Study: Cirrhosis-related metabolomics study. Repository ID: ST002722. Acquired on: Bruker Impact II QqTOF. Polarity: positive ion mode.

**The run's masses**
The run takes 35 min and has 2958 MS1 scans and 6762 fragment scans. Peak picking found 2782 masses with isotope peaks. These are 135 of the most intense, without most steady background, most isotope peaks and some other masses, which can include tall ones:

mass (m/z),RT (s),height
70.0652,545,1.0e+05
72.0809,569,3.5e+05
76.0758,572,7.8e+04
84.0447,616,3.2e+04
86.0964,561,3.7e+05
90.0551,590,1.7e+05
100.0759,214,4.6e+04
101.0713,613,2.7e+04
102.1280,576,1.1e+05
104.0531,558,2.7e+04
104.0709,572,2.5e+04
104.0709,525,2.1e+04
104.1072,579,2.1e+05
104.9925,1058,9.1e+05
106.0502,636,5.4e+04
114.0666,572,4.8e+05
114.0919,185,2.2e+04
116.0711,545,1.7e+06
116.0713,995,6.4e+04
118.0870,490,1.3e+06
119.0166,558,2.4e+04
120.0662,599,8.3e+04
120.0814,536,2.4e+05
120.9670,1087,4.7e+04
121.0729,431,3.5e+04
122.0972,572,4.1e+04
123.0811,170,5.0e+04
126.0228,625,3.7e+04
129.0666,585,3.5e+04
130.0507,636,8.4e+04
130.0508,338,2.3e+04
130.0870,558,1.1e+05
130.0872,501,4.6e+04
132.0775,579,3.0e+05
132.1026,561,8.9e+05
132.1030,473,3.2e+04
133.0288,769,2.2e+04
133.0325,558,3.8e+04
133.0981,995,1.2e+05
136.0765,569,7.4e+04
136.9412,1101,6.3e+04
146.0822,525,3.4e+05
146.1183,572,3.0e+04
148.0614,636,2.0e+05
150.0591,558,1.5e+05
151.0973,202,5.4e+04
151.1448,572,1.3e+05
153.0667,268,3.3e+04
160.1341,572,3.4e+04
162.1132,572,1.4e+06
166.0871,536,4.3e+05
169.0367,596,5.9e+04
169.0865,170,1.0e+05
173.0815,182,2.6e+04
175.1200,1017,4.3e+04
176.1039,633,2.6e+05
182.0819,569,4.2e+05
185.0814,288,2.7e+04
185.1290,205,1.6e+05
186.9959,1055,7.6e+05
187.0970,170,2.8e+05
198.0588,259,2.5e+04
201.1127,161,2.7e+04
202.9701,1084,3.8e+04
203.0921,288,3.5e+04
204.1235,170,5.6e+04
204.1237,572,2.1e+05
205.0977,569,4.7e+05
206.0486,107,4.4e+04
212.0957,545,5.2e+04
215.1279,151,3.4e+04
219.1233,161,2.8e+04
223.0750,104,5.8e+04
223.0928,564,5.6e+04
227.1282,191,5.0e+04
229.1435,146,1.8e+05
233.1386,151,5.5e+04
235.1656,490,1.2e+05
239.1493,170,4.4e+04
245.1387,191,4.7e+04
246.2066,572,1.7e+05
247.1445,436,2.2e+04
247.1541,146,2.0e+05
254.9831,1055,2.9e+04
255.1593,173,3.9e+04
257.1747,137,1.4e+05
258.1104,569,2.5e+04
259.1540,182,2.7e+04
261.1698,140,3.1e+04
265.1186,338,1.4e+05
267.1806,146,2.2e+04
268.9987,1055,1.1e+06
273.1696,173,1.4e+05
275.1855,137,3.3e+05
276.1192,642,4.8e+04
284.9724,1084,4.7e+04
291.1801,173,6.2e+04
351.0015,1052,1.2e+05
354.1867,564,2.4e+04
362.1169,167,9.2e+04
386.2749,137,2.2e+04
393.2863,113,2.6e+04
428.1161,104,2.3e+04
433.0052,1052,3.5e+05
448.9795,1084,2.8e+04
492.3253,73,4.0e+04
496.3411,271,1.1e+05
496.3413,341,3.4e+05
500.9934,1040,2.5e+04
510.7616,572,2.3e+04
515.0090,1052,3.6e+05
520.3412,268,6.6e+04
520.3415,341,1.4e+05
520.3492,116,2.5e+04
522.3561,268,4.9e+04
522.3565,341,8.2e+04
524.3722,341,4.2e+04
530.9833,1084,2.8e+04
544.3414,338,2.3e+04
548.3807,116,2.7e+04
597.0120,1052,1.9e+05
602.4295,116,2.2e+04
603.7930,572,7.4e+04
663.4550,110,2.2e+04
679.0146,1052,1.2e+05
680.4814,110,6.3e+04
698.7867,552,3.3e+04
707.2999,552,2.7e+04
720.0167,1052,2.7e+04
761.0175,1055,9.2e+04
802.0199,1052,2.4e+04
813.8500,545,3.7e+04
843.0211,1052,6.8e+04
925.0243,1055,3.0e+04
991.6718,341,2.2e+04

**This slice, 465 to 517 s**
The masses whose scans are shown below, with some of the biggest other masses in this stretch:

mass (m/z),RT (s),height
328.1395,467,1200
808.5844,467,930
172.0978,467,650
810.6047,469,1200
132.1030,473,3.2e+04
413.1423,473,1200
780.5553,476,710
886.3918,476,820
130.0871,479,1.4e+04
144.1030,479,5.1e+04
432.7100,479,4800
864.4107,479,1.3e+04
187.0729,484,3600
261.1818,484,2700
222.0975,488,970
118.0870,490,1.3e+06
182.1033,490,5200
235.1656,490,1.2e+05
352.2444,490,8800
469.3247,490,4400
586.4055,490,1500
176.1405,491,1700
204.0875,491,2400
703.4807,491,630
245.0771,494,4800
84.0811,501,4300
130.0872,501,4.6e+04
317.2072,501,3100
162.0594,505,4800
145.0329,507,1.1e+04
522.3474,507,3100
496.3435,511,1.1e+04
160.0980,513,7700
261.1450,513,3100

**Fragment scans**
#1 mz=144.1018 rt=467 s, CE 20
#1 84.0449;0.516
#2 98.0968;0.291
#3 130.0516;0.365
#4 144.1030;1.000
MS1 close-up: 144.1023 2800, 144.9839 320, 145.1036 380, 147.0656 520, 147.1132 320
Ion formula C7H14NO2+; adduct and structure open.
Annotated peaks:
  84.0449 C4H6NO+ (C3H8O lost)
  98.0968 C6H12N+ (CH2O2 lost)
  144.1030 precursor

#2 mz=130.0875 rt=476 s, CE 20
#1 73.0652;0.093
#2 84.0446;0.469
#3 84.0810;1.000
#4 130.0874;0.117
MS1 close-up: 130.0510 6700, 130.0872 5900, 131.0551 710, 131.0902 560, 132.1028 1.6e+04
Likely formula C6H11NO2 ([M+H]+, ion C6H12NO2+). The spectrum may be mixed.
Chance of each structure for C6H11NO2 [M+H]+:
  cycloleucine, NC1(C(=O)O)CCCC1 (0.11)
  Isonipecotic acid, O=C(O)C1CCNCC1 (0.05)
  Pipecolic acid, O=C(O)C1CCCCN1 (0.03)
  not listed (0.81)
Annotated peaks:
  73.0652 C4H9O+ (C2H3NO lost)
  84.0446 C4H6NO+ (C2H6O lost)
  84.0810 C5H10N+ (CH2O2 lost)
  130.0874 precursor

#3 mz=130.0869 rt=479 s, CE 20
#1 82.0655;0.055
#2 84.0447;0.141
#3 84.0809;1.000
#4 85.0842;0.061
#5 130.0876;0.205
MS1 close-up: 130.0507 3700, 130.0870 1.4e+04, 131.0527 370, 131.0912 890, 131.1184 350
Likely formula C6H11NO2 ([M+H]+, ion C6H12NO2+). Class: Carboxylic acids and derivatives.
Annotated peaks:
  82.0655 C5H8N+ (CH4O2 lost)
  84.0447 C4H6NO+ (C2H6O lost)
  84.0809 C5H10N+ (CH2O2 lost)
  130.0876 precursor

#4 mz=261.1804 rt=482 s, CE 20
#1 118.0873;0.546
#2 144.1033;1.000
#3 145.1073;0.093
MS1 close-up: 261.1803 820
Ion formula C12H25N2O4+; adduct and structure open.
Annotated peaks:
  118.0873 C5H12NO2+ (C7H13NO2 lost)
  144.1033 C7H14NO2+ (C5H11NO2 lost)

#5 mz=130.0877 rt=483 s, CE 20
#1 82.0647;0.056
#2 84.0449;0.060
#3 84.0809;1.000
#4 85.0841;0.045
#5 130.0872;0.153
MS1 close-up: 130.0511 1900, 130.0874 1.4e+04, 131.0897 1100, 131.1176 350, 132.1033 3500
Tentatively Pipecolic acid, O=C(O)C1CCCCN1 (C6H11NO2, [M+H]+). Class: Carboxylic acids and derivatives.
Chance of each structure for C6H11NO2 [M+H]+:
  Pipecolic acid, O=C(O)C1CCCCN1 (0.68)
  not listed (0.32)
Annotated peaks:
  82.0647 C5H8N+ (CH4O2 lost)
  84.0449 C4H6NO+ (C2H6O lost)
  84.0809 C5H10N+ (CH2O2 lost)
  130.0872 precursor

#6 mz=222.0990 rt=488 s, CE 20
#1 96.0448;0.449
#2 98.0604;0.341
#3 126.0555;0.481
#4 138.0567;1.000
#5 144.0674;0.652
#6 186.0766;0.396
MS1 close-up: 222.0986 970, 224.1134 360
Likely formula C8H15NO6 ([M+H]+, ion C8H16NO6+). Class: Organooxygen compounds.
Chance of each structure for C8H15NO6 [M+H]+:
  N-acetylglucosamine, CC(=O)NC1C(O)OC(CO)C(O)C1O (0.36)
  N-Acetyl-D-Mannosamine, CC(=O)NC(C=O)C(O)C(O)C(O)CO (0.11)
  CC(=O)NC(C(=O)C(O)CO)C(O)CO (0.04)
  not listed (0.49)
Annotated peaks:
  96.0448 C5H6NO+
  98.0604 C5H8NO+ (C3H8O5 lost)
  126.0555 C6H8NO2+
  138.0567 C7H8NO2+
  144.0674 C6H10NO3+ (C2H6O3 lost)
  186.0766 C8H12NO4+ (2 H2O lost)

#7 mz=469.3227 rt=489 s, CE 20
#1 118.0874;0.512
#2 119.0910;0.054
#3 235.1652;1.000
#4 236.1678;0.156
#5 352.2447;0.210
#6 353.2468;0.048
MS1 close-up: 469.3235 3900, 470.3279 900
Best ion formula, uncertain: C20H45N4O8+.
Annotated peaks:
  118.0874 C5H12NO2+
  235.1652 C10H23N2O4+
  352.2447 C15H34N3O6+ (C5H11NO2 lost)

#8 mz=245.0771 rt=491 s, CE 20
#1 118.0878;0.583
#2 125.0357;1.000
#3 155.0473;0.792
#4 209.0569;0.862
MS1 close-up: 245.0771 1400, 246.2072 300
Tentatively Pseudouridine, O=c1[nH]cc(C2OC(CO)C(O)C2O)c(=O)[nH]1 (C9H12N2O6, [M+H]+).
Chance of each structure for C9H12N2O6 [M+H]+:
  Pseudouridine, O=c1[nH]cc(C2OC(CO)C(O)C2O)c(=O)[nH]1 (0.58)
  5-(3,4,5-trihydroxyoxan-2-yl)-1H-pyrimidine-2,4-dione, O=c1[nH]cc(C2OCC(O)C(O)C2O)c(=O)[nH]1 (0.08)
  not listed (0.34)
Annotated peaks:
  125.0357 C5H5N2O2+ (C4H8O4 lost)
  155.0473 C6H7N2O3+ (C3H6O3 lost)
  209.0569 C9H9N2O4+ (2 H2O lost)

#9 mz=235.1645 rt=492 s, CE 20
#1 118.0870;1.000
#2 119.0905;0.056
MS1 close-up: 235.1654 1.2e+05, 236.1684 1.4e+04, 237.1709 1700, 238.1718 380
Ion formula C10H23N2O4+; adduct and structure open. Class: Carboxylic acids and derivatives.
Annotated peaks:
  118.0870 C5H12NO2+ (C5H11NO2 lost)

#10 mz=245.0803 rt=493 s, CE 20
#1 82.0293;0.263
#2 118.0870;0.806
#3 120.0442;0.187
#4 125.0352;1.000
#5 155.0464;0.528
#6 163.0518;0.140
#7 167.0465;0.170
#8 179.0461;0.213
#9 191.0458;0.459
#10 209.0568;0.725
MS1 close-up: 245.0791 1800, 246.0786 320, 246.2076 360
Likely Pseudouridine, O=c1[nH]cc(C2OC(CO)C(O)C2O)c(=O)[nH]1 (C9H12N2O6, [M+H]+). Class: Nucleoside and nucleotide analogues.
Chance of each structure for C9H12N2O6 [M+H]+:
  Pseudouridine, O=c1[nH]cc(C2OC(CO)C(O)C2O)c(=O)[nH]1 (0.72)
  5-(3,4,5-trihydroxyoxan-2-yl)-1H-pyrimidine-2,4-dione, O=c1[nH]cc(C2OCC(O)C(O)C2O)c(=O)[nH]1 (0.07)
  O=C1C=NC(C2OC(CO)C(O)C2O)C(=O)N1 (0.04)
  O=c1[nH]cc(C2(O)CC(O)C(CO)O2)c(=O)[nH]1 (0.03)
  not listed (0.14)
Annotated peaks:
  82.0293 C4H4NO+ (C5H9NO5 lost)
  120.0442 C7H6NO+ (C2H7NO5 lost)
  125.0352 C5H5N2O2+ (C4H8O4 lost)
  155.0464 C6H7N2O3+ (C3H6O3 lost)
  163.0518 C8H7N2O2+
  167.0465 C7H7N2O3+ (C2H6O3 lost)
  179.0461 C8H7N2O3+
  191.0458 C9H7N2O3+ (3 H2O lost)
  209.0568 C9H9N2O4+ (2 H2O lost)

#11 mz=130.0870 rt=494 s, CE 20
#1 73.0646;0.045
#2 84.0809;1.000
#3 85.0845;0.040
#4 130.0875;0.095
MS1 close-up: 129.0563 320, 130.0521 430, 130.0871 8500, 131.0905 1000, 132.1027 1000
Likely formula C6H11NO2 ([M+H]+, ion C6H12NO2+). Class: Carboxylic acids and derivatives.
Chance of each structure for C6H11NO2 [M+H]+:
  cycloleucine, NC1(C(=O)O)CCCC1 (0.16)
  Pipecolic acid, O=C(O)C1CCCCN1 (0.06)
  4-Methyl-2-pyroolidine carboxylic acid, CC1CNC(C(=O)O)C1 (0.06)
  not listed (0.72)
Annotated peaks:
  73.0646 C4H9O+ (C2H3NO lost)
  84.0809 C5H10N+ (CH2O2 lost)
  130.0875 precursor

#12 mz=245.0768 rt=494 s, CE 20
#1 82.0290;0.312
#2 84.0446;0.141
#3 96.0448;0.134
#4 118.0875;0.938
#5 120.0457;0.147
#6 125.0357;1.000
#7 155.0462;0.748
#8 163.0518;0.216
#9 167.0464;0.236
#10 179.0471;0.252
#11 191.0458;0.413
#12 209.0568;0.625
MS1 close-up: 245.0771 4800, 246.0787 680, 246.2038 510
[M+H]+ of C9H12N2O6. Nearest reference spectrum Pseudouridine, OCC1OC(c2cnc(O)nc2O)C(O)C1O; the fit is partial, so an isomer is as likely. Belongs to Nucleosides, nucleotides, and analogues / Nucleoside and nucleotide analogues.
Annotated peaks:
  82.0290 C4H4NO+ (C5H9NO5 lost)
  84.0446 C4H6NO+ (C5H7NO5 lost)
  96.0448 C5H6NO+ (C4H7NO5 lost)
  120.0457 C7H6NO+ (C2H7NO5 lost)
  125.0357 C5H5N2O2+ (C4H8O4 lost)
  155.0462 C6H7N2O3+ (C3H6O3 lost)
  163.0518 C8H7N2O2+
  167.0464 C7H7N2O3+ (C2H6O3 lost)
  179.0471 C8H7N2O3+
  191.0458 C9H7N2O3+ (3 H2O lost)
  209.0568 C9H9N2O4+ (2 H2O lost)

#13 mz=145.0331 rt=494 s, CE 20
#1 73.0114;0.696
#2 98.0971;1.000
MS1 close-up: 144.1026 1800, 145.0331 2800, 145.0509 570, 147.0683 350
Best ion formula, uncertain: C6H9O2S+. This ion alone may not settle the call.

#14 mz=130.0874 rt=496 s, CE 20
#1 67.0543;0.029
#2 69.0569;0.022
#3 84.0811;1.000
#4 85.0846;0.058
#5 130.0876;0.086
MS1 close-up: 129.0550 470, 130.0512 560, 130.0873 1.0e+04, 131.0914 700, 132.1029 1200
Likely formula C6H11NO2 ([M+H]+, ion C6H12NO2+). Class: Carboxylic acids and derivatives.
Chance of each structure for C6H11NO2 [M+H]+:
  cycloleucine, NC1(C(=O)O)CCCC1 (0.16)
  Pipecolic acid, O=C(O)C1CCCCN1 (0.06)
  4-Methyl-2-pyroolidine carboxylic acid, CC1CNC(C(=O)O)C1 (0.06)
  not listed (0.72)
Annotated peaks:
  84.0811 C5H10N+ (CH2O2 lost)
  130.0876 precursor

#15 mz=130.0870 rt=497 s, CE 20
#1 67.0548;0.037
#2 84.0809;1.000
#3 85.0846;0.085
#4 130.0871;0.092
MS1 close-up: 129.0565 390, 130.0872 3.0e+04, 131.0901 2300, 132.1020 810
Likely formula C6H11NO2 ([M+H]+, ion C6H12NO2+). Class: Carboxylic acids and derivatives.
Chance of each structure for C6H11NO2 [M+H]+:
  cycloleucine, NC1(C(=O)O)CCCC1 (0.16)
  Pipecolic acid, O=C(O)C1CCCCN1 (0.06)
  4-Methyl-2-pyroolidine carboxylic acid, CC1CNC(C(=O)O)C1 (0.06)
  not listed (0.72)
Annotated peaks:
  84.0809 C5H10N+ (CH2O2 lost)
  130.0871 precursor

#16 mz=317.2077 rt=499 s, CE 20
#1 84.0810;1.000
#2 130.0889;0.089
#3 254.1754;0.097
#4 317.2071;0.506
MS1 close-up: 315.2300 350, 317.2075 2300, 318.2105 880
Likely formula C15H28N2O5 ([M+H]+, ion C15H29N2O5+). Class: Carboxylic acids and derivatives.
Chance of each structure for C15H28N2O5 [M+H]+:
  9-[[(5S)-5-amino-5-carboxypentyl]amino]-9-oxononanoic acid, NC(CCCCNC(=O)CCCCCCCC(=O)O)C(=O)O (0.34)
  9-[[(1S)-5-amino-1-carboxypentyl]amino]-9-oxononanoic acid, NCCCCC(NC(=O)CCCCCCCC(=O)O)C(=O)O (in silico) (0.13)
  not listed (0.53)
Annotated peaks:
  84.0810 C5H10N+
  254.1754 C14H24NO3+ (CH5NO2 lost)
  317.2071 precursor

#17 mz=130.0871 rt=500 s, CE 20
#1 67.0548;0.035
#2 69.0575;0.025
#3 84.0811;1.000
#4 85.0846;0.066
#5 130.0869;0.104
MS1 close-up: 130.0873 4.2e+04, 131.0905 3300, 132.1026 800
Likely formula C6H11NO2 ([M+H]+, ion C6H12NO2+). Class: Carboxylic acids and derivatives.
Annotated peaks:
  84.0811 C5H10N+ (CH2O2 lost)
  130.0869 precursor

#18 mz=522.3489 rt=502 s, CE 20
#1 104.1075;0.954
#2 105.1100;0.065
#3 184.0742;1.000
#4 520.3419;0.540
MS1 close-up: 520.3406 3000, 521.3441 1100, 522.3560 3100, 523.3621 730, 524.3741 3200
Tentatively the lipid LPC 18:2 (C26H50NO7P, [M+H]+). What was isolated is the M+2 isotope of that ion.

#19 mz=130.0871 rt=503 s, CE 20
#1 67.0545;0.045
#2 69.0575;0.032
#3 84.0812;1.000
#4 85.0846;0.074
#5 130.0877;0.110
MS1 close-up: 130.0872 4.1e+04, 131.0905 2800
Likely formula C6H11NO2 ([M+H]+, ion C6H12NO2+). Class: Carboxylic acids and derivatives.
Chance of each structure for C6H11NO2 [M+H]+:
  cycloleucine, NC1(C(=O)O)CCCC1 (0.16)
  Pipecolic acid, O=C(O)C1CCCCN1 (0.06)
  4-Methyl-2-pyroolidine carboxylic acid, CC1CNC(C(=O)O)C1 (0.06)
  not listed (0.72)
Annotated peaks:
  67.0545 C5H7+ (CH5NO2 lost)
  84.0812 C5H10N+ (CH2O2 lost)
  130.0877 precursor

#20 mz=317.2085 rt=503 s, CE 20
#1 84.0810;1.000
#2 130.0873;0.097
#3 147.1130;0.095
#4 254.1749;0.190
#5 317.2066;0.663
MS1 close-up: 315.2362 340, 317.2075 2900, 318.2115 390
Likely formula C15H28N2O5 ([M+H]+, ion C15H29N2O5+). Class: Carboxylic acids and derivatives.
Chance of each structure for C15H28N2O5 [M+H]+:
  9-[[(5S)-5-amino-5-carboxypentyl]amino]-9-oxononanoic acid, NC(CCCCNC(=O)CCCCCCCC(=O)O)C(=O)O (0.34)
  9-[[(1S)-5-amino-1-carboxypentyl]amino]-9-oxononanoic acid, NCCCCC(NC(=O)CCCCCCCC(=O)O)C(=O)O (in silico) (0.13)
  not listed (0.53)
Annotated peaks:
  84.0810 C5H10N+
  130.0873 C6H12NO2+ (C9H17NO3 lost)
  147.1130 C6H15N2O2+ (C9H14O3 lost)
  254.1749 C14H24NO3+ (CH5NO2 lost)
  317.2066 precursor

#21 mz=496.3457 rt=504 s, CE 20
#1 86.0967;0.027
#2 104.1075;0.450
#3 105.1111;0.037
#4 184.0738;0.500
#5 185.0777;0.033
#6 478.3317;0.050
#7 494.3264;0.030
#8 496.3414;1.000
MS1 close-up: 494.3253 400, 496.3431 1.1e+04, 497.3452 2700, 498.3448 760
Ion formula C24H51NO7P+; adduct and structure open. Class: Glycerophospholipids.
Annotated peaks:
  86.0967 C5H12N+
  104.1075 C5H14NO+
  184.0738 C5H15NO4P+
  478.3317 C24H49NO6P+ (H2O lost)
  496.3414 precursor

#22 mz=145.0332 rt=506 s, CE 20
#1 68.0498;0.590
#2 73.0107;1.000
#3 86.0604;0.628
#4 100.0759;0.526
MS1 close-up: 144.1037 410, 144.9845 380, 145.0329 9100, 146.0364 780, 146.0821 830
Best ion formula, uncertain: C6H9O2S+. This ion alone may not settle the call. Much of the strong signal is not assigned to this ion.

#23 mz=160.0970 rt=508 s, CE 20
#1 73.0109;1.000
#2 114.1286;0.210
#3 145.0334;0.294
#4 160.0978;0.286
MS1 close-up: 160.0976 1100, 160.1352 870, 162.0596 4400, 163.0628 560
Ion formula C7H14NO3+; adduct and structure open. A better scan would help confirm this. Much of the strong signal is not assigned to this ion.

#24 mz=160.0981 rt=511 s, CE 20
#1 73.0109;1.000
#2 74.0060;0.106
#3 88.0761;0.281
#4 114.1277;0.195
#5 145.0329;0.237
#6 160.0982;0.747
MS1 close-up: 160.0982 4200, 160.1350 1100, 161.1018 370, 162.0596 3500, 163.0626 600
Ion formula C7H14NO3+; adduct and structure open. A better scan would help confirm this. Much of the strong signal is not assigned to this ion.

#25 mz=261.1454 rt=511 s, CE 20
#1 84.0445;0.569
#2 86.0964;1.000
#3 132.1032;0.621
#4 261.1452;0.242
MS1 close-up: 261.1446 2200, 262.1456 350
Likely formula C11H20N2O5 ([M+H]+, ion C11H21N2O5+). Class: Carboxylic acids and derivatives.
Chance of each structure for C11H20N2O5 [M+H]+:
  gamma-Glutamylleucine, CC(C)CC(NC(=O)CCC(N)C(=O)O)C(=O)O (0.19)
  gamma-Glu-Ile, CCC(C)C(NC(=O)CCC(N)C(=O)O)C(=O)O (0.11)
  Glu-Leu, CC(C)CC(NC(=O)C(N)CCC(=O)O)C(=O)O (0.09)
  not listed (0.61)
Annotated peaks:
  84.0445 C4H6NO+ (C7H15NO4 lost)
  86.0964 C5H12N+ (C6H9NO5 lost)
  132.1032 C6H14NO2+ (C5H7NO3 lost)
  261.1452 precursor

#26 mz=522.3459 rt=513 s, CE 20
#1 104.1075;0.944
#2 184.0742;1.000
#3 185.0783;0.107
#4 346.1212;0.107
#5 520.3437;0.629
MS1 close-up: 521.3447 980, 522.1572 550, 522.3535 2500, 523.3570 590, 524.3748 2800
Best ion formula, uncertain: C26H51NO7P+. What was isolated is the M+2 isotope of that ion.

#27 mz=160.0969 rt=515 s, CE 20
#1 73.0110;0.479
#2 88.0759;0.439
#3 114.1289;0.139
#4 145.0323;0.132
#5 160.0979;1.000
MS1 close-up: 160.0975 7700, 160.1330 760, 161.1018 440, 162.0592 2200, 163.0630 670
Ion formula C7H14NO3+; adduct and structure open. A better scan would help confirm this.

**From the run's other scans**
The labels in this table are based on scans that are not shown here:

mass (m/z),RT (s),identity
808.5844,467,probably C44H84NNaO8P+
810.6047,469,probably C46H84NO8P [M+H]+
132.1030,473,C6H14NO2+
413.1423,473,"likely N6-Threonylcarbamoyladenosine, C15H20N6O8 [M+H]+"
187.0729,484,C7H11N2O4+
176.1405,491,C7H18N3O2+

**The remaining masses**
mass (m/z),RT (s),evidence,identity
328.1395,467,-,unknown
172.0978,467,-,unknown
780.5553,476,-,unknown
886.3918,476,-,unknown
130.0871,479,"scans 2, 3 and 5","tentatively Pipecolic acid, C6H11NO2 [M+H]+"
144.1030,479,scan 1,C7H14NO2+
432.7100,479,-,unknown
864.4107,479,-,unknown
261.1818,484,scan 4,C12H25N2O4+
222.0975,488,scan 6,probably C8H15NO6 [M+H]+
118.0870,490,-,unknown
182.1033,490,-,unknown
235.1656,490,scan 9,C10H23N2O4+
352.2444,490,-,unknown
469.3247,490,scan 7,tentatively C20H45N4O8+
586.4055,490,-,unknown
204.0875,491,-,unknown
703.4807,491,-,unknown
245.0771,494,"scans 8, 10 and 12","likely Pseudouridine, C9H12N2O6 [M+H]+"
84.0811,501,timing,probably an in-source fragment of the molecule that gives 130.0872 (C6H11NO2)
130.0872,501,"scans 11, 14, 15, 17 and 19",probably C6H11NO2 [M+H]+
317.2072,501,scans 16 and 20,probably C15H28N2O5 [M+H]+
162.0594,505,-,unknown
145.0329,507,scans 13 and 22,tentatively C6H9O2S+
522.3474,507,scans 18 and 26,perhaps an isotope peak of C26H51NO7P+
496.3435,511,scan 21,C24H51NO7P+
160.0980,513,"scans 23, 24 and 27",probably C7H14NO3+ (the spectrum may be mixed)
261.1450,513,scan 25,probably C11H20N2O5 [M+H]+

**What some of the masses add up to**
- At 501 s, 2 masses probably come from one molecule, C6H11NO2: 130.0872 [M+H]+ and 84.0811 fragment.